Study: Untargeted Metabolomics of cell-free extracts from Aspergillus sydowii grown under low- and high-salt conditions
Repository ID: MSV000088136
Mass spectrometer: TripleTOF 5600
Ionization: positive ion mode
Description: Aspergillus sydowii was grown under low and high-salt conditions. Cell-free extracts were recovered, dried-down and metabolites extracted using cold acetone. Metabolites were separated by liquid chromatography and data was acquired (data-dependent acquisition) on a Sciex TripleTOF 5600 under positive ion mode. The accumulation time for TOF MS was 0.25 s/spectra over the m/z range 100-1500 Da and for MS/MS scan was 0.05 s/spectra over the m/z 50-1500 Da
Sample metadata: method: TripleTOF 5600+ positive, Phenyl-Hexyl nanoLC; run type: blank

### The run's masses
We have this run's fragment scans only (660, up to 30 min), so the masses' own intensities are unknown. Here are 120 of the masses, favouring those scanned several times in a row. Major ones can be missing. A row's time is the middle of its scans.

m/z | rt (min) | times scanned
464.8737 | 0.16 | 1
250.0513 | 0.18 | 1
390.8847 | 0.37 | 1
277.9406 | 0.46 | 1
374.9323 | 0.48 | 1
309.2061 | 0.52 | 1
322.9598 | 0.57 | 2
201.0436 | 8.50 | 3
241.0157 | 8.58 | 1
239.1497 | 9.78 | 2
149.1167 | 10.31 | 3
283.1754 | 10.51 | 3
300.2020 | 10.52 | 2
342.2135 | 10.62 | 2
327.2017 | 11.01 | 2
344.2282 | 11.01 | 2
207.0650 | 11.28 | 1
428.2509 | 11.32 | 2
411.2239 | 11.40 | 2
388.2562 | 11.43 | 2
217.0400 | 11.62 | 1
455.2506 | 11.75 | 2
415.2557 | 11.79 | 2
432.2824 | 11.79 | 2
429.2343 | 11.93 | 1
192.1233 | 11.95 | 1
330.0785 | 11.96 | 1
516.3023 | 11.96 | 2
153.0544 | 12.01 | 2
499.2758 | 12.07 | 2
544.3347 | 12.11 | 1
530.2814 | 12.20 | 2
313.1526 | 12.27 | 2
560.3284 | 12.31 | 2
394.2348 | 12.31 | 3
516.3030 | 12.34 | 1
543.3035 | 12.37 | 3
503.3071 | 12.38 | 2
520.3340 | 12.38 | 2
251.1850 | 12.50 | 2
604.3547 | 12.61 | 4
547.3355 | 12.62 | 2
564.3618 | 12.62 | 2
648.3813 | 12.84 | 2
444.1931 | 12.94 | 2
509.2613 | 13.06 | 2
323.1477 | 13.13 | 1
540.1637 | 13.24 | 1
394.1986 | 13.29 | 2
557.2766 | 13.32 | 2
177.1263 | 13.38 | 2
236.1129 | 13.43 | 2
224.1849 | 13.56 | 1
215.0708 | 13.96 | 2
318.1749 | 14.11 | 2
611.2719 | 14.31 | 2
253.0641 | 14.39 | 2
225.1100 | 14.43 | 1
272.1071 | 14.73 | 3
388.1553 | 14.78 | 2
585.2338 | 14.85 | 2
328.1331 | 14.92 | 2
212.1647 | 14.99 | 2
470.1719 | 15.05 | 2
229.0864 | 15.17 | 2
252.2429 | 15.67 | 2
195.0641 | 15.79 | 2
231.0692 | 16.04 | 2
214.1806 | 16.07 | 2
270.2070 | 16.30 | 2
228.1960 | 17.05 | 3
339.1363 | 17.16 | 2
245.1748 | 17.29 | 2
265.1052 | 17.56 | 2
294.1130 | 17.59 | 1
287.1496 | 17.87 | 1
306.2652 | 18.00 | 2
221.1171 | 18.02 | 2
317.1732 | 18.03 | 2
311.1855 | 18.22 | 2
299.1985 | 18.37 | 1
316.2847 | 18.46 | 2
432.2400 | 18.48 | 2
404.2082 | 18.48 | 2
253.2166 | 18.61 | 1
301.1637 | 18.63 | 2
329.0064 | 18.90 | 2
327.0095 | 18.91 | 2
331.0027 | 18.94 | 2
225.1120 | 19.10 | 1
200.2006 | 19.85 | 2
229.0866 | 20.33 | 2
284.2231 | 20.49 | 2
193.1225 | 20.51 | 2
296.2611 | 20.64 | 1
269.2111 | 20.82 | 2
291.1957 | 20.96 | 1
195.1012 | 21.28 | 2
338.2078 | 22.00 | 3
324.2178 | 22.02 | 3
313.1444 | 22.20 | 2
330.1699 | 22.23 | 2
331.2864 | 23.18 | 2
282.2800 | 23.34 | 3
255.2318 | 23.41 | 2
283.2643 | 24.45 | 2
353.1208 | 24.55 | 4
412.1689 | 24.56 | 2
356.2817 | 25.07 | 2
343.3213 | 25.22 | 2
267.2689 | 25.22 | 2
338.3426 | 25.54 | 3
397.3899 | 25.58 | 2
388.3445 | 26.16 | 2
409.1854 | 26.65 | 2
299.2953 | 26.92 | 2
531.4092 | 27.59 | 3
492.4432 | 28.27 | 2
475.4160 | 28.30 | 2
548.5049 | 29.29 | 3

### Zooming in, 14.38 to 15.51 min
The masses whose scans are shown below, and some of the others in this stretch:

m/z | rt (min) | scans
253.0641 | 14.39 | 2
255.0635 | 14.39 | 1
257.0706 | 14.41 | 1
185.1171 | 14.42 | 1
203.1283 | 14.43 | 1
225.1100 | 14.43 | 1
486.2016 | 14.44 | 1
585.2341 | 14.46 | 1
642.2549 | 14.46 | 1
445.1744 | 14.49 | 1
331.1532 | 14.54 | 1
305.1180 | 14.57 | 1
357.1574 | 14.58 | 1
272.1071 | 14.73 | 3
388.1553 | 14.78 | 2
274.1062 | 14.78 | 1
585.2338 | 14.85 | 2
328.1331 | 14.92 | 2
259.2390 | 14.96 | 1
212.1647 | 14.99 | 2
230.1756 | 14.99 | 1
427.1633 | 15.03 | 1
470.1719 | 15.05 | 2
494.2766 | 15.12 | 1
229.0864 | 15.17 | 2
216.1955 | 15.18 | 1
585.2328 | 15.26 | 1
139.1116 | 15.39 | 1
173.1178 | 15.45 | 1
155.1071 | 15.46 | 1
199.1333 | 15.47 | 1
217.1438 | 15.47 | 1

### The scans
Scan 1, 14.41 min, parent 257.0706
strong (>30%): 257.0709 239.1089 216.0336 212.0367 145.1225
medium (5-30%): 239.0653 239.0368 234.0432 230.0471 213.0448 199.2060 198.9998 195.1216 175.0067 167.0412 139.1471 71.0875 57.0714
Fragments with one fitting formula: 57.0714 C4H9+.

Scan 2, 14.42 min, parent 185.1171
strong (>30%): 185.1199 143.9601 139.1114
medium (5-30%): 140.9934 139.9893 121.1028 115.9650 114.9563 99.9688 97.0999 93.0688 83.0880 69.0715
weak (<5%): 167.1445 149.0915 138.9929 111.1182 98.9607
Composition C10H17O3+; not identified further. A better scan would help confirm this. Some main peaks are unassigned, so the spectrum may be mixed.

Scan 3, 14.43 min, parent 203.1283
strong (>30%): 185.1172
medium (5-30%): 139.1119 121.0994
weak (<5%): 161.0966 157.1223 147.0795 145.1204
[M+H]+ of C10H18O4; a weak lead is Sebacic acid, O=C(O)CCCCCCCCC(=O)O or something close to it. Estimated probability 0.58. Likely class: Fatty Acyls.
Chance of each structure for C10H18O4 [M+H]+:
  Sebacic acid, O=C(O)CCCCCCCCC(=O)O: 44%
  something else: 56%
Annotated peaks:
  139.1119 C9H15O+ (loss of CH2O2 + H2O)
  185.1172 C10H17O3+ (loss of H2O)

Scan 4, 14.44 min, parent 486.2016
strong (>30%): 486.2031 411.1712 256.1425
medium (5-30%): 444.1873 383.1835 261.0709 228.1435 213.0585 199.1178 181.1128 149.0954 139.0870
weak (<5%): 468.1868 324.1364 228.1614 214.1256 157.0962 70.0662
Likely formula C20H31N5O7S ([M+H]+, ion C20H32N5O7S+). Estimated probability 0.88. Likely class: Carboxylic acids and derivatives.
Chance of each structure for C20H31N5O7S [M+H]+:
  COc1cc(C)c(S(=O)(=O)NC(N)=NCCCC(NC(C)=O)C(=O)NCC(=O)O)c(C)c1C (in silico): 15%
  something else: 85%
Annotated peaks:
  70.0662 C4H8N+
  139.0870 C7H11N2O+
  181.1128 C5H17N4OS+
  199.1178 C11H19OS+
  213.0585 C10H13O3S+
  228.1435 C12H22NOS+
  228.1614 C12H22NO3+
  411.1712 C18H27N4O5S+ (loss of C2H5NO2)
  486.2031 precursor

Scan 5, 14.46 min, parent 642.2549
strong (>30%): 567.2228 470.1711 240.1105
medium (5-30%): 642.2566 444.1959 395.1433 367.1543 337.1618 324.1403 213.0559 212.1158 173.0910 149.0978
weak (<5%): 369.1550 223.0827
Likely formula C26H39N7O10S ([M+H]+, ion C26H40N7O10S+). Estimated probability 0.79. Likely class: Carboxylic acids and derivatives.
Chance of each structure for C26H39N7O10S [M+H]+:
  COc1cc(C)c(S(=O)(=O)NC(N)=NCCCC(NC(=O)N2CCCC2C(=O)NCC(=O)O)C(=O)NCC(=O)O)c(C)c1C (in silico): 16%
  something else: 84%
Annotated peaks:
  149.0978 C10H13O+
  567.2228 C24H35N6O8S+ (loss of C2H5NO2)
  642.2566 precursor

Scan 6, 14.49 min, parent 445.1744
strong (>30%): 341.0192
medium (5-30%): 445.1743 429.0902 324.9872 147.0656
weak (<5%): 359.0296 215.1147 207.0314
Likely siloxane background ion. Estimated probability 0.95.

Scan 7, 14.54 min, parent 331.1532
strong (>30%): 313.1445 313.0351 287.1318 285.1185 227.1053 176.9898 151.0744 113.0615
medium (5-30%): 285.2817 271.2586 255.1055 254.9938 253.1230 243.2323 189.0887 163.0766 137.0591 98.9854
Tentative composition C19H23O5+. A better scan would help confirm this. Some main peaks are unassigned, so the spectrum may be mixed.

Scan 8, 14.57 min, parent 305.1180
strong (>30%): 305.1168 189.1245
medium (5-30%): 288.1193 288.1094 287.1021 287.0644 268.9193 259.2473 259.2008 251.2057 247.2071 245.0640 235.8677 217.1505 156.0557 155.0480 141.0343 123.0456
Fragments with one fitting formula: 123.0456 C7H7O2+.

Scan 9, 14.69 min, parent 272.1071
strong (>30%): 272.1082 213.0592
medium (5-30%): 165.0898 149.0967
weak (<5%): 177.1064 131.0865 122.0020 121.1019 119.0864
Ranked ion formulas (unconfirmed): C11H18N3O3S+ 0.62. The first would be C11H17N3O3S as [M+H]+. If C11H18N3O3S+: assigned ions: 213.0592 C10H13O3S+, 149.0967 C10H13O+, 121.1019 C9H13+, 119.0864 C9H11+.

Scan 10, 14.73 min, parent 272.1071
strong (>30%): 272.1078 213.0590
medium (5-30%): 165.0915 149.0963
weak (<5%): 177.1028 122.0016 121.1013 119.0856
Ranked ion formulas (unconfirmed): C11H18N3O3S+ 0.66. The first would be C11H17N3O3S as [M+H]+. If C11H18N3O3S+: peaks explained: 213.0590 C10H13O3S+, 165.0915 C10H13O2+, 149.0963 C10H13O+, 121.1013 C9H13+, 119.0856 C9H11+.

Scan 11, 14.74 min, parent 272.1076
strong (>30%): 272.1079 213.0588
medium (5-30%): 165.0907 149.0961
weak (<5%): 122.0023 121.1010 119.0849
Ranked ion formulas (unconfirmed): C11H18N3O3S+ 0.50; C16H15FNO2+ 0.10. The first would be C11H17N3O3S as [M+H]+. If C11H18N3O3S+: assigned product ions: 213.0588 C10H13O3S+, 149.0961 C10H13O+, 121.1010 C9H13+, 119.0849 C9H11+.

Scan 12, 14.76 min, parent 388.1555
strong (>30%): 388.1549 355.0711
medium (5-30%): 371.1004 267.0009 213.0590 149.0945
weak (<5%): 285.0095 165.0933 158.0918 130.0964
Likely siloxane background ion. Estimated probability 0.95.

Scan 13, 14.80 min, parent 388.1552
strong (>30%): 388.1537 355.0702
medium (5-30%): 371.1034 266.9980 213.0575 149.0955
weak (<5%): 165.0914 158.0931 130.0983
Likely siloxane background ion. Estimated probability 0.95.

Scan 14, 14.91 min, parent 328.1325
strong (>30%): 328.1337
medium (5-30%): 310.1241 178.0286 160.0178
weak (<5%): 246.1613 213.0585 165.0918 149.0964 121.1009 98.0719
Losses from the precursor: H2O to 310.1241. Ranked ion formulas (unconfirmed): C22H18NO2+ 0.76; C14H22N3O4S+ 0.23. The first would be C22H17NO2 as [M+H]+.

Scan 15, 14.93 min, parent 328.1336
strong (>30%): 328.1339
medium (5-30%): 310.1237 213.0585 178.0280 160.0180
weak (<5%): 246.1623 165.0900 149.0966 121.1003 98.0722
Losses from the precursor: H2O to 310.1237. Ranked ion formulas (unconfirmed): C14H22N3O4S+ 0.34.

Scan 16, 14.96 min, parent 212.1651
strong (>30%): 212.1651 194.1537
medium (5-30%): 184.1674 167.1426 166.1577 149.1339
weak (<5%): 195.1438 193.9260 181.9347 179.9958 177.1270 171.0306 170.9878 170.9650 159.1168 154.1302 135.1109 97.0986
Composition C12H22NO2+; not identified further. Another ion of the same compound would help confirm this. Estimated probability 0.97.
Annotated peaks:
  149.1339 C11H17+ (loss of CH5NO2)
  159.1168 C12H15+ (loss of 2 H2O + NH3)
  167.1426 C11H19O+ (loss of CH3NO)
  177.1270 C12H17O+ (loss of H2O + NH3)
  194.1537 C12H20NO+ (loss of H2O)
  212.1651 precursor

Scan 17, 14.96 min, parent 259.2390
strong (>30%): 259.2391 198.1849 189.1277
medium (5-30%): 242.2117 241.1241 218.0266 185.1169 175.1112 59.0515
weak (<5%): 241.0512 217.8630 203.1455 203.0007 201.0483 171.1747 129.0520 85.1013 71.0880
Tentative composition C14H31N2O2+.

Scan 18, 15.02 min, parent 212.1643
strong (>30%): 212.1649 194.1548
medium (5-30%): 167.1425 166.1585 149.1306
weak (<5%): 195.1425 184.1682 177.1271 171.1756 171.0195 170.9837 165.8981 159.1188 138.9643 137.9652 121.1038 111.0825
Composition C12H22NO2+; not identified further. Another ion of the same compound would help confirm this. Estimated probability 0.96.
Annotated peaks:
  159.1188 C12H15+ (loss of 2 H2O + NH3)
  166.1585 C11H20N+ (loss of CH2O2)
  167.1425 C11H19O+ (loss of CH3NO)
  177.1271 C12H17O+ (loss of H2O + NH3)
  194.1548 C12H20NO+ (loss of H2O)
  212.1649 precursor

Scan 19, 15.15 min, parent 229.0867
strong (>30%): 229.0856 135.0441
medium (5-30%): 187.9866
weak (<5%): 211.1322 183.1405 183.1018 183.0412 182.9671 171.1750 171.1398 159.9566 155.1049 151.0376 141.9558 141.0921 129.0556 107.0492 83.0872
Likely formula C14H12O3 ([M+H]+, ion C14H13O3+). Estimated probability 0.87.
Annotated peaks:
  107.0492 C7H7O+ (loss of C7H6O2)
  129.0556 C6H9O3+ (loss of C8H4)
  135.0441 C8H7O2+ (loss of C6H6O)
  229.0856 precursor

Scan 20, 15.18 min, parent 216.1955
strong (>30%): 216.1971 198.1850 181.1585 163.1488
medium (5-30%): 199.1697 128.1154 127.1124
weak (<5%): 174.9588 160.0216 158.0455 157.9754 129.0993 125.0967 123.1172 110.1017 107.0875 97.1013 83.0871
Likely formula C12H25NO2 ([M+H]+, ion C12H26NO2+). Estimated probability 0.82.
Chance of each structure for C12H25NO2 [M+H]+:
  12-hydroxydodecanamide, NC(=O)CCCCCCCCCCCO: 16%
  12-Aminododecanoic acid, NCCCCCCCCCCCC(=O)O: 4%
  something else: 80%
Annotated peaks:
  83.0871 C6H11+ (loss of C6H15NO2)
  97.1013 C7H13+ (loss of C5H13NO2)
  107.0875 C8H11+
  123.1172 C9H15+
  127.1124 C8H15O+ (loss of C4H11NO)
  163.1488 C12H19+ (loss of 2 H2O + NH3)
  181.1585 C12H21O+ (loss of H2O + NH3)
  198.1850 C12H24NO+ (loss of H2O)
  199.1697 C12H23O2+ (loss of NH3)
  216.1971 precursor

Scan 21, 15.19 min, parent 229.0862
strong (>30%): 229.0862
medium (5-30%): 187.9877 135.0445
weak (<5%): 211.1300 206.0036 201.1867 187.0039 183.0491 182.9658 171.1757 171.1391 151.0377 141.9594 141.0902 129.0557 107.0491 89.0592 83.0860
Fragments with one fitting formula: 89.0592 C4H9O2+. Ranked ion formulas (unconfirmed): C14H13O3+ 0.29.

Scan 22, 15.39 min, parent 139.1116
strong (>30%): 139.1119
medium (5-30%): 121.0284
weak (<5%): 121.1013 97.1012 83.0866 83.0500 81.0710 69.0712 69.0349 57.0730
Likely formula C9H14O ([M+H]+, ion C9H15O+).

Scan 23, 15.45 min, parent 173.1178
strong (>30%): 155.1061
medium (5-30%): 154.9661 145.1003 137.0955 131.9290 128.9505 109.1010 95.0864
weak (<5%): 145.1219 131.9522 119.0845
Likely formula C9H16O3 ([M+H]+, ion C9H17O3+). Estimated probability 0.92.
Chance of each structure for C9H16O3 [M+H]+:
  4-oxononanoic acid, CCCCCC(=O)CCC(=O)O: 14%
  6-(2-hydroxybutyl)oxan-2-one, CCC(O)CC1CCCC(=O)O1: 6%
  something else: 80%
Annotated peaks:
  95.0864 C7H11+ (loss of C2H6O3)
  109.1010 C8H13+ (loss of CH2O2 + H2O)
  137.0955 C9H13O+ (loss of 2 H2O)
  155.1061 C9H15O2+ (loss of H2O)

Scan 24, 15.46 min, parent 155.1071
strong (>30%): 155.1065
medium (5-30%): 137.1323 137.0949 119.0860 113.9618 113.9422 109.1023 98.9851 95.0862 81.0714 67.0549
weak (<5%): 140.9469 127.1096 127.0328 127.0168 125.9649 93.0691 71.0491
Comes out with scan 23, and the two masses fit one molecule, C9H16O3, as [M+H]+ there and [M+H-H2O]+ here. That would make the ion C9H15O2+.

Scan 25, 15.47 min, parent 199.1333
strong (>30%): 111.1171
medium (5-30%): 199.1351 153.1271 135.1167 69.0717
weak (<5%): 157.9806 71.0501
Composition C11H19O3+; not identified further. Estimated probability 0.99.
Annotated peaks:
  71.0501 C4H7O+ (loss of C7H12O2)
  111.1171 C8H15+ (loss of C3H4O3)
  135.1167 C10H15+ (loss of CH2O2 + H2O)
  153.1271 C10H17O+ (loss of CH2O2)
  199.1351 precursor

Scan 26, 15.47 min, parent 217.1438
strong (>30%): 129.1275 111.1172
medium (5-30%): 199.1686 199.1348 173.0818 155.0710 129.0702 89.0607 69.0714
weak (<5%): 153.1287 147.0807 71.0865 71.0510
Likely formula C11H20O4 ([M+H]+, ion C11H21O4+). Estimated probability 0.96.
Chance of each structure for C11H20O4 [M+H]+:
  Undecanedioic acid, O=C(O)CCCCCCCCCC(=O)O: 10%
  something else: 90%
Annotated peaks:
  69.0714 C5H9+ (loss of C6H12O4)
  89.0607 C4H9O2+ (loss of C7H12O2)
  111.1172 C8H15+ (loss of C3H6O4)
  129.0702 C10H9+
  129.1275 C8H17O+ (loss of C3H4O3)
  155.0710 C8H11O3+
  173.0818 C8H13O4+ (loss of C3H8)
  199.1348 C11H19O3+ (loss of H2O)

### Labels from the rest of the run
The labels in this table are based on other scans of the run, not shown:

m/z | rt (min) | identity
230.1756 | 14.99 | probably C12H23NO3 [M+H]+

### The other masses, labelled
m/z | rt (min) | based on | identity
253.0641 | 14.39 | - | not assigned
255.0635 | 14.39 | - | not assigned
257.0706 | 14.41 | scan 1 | not assigned
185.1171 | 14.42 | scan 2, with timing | probably [M+H-H2O]+ of the molecule that gives 203.1283 (tentatively Sebacic acid or an isomer)
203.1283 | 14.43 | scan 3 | tentatively Sebacic acid or an isomer, C10H18O4 [M+H]+
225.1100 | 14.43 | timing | probably [M+Na]+ of the molecule that gives 203.1283 (tentatively Sebacic acid or an isomer)
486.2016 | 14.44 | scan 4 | probably C20H31N5O7S [M+H]+
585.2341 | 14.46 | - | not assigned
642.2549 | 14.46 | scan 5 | probably C26H39N7O10S [M+H]+
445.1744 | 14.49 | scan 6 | probably a siloxane background ion
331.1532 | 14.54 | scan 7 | tentatively C19H23O5+ (the spectrum may be mixed)
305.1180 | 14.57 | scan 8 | not assigned
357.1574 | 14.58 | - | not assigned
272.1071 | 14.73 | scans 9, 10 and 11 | not assigned
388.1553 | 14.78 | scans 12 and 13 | probably a siloxane background ion
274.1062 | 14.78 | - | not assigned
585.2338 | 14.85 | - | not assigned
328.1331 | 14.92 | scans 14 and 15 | not assigned
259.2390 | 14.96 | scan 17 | tentatively C14H31N2O2+
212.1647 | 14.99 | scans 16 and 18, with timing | probably [M+H-H2O]+ of the molecule that gives 230.1756 (C12H23NO3)
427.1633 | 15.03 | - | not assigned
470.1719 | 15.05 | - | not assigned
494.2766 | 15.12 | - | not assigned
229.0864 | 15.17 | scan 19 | probably C14H12O3 [M+H]+
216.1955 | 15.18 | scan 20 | probably C12H25NO2 [M+H]+
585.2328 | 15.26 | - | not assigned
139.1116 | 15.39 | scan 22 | probably C9H14O [M+H]+
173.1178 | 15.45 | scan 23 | probably C9H16O3 [M+H]+
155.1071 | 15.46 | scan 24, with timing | probably [M+H-H2O]+ of the molecule that gives 173.1178 (C9H16O3)
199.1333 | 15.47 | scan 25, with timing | probably [M+H-H2O]+ of the molecule that gives 217.1438 (C11H20O4)
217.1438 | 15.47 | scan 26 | probably C11H20O4 [M+H]+

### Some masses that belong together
- At 14.43 min, 3 masses probably come from one molecule, tentatively Sebacic acid or an isomer (C10H18O4): 203.1283 [M+H]+, 225.1100 [M+Na]+ and 185.1171 [M+H-H2O]+.
- At 14.99 min, 2 masses probably come from one molecule, C12H23NO3: 230.1756 [M+H]+ and 212.1647 [M+H-H2O]+.
- At 15.45 min, 2 masses probably come from one molecule, C9H16O3: 173.1178 [M+H]+ and 155.1071 [M+H-H2O]+.
- At 15.47 min, 2 masses probably come from one molecule, C11H20O4: 217.1438 [M+H]+ and 199.1333 [M+H-H2O]+.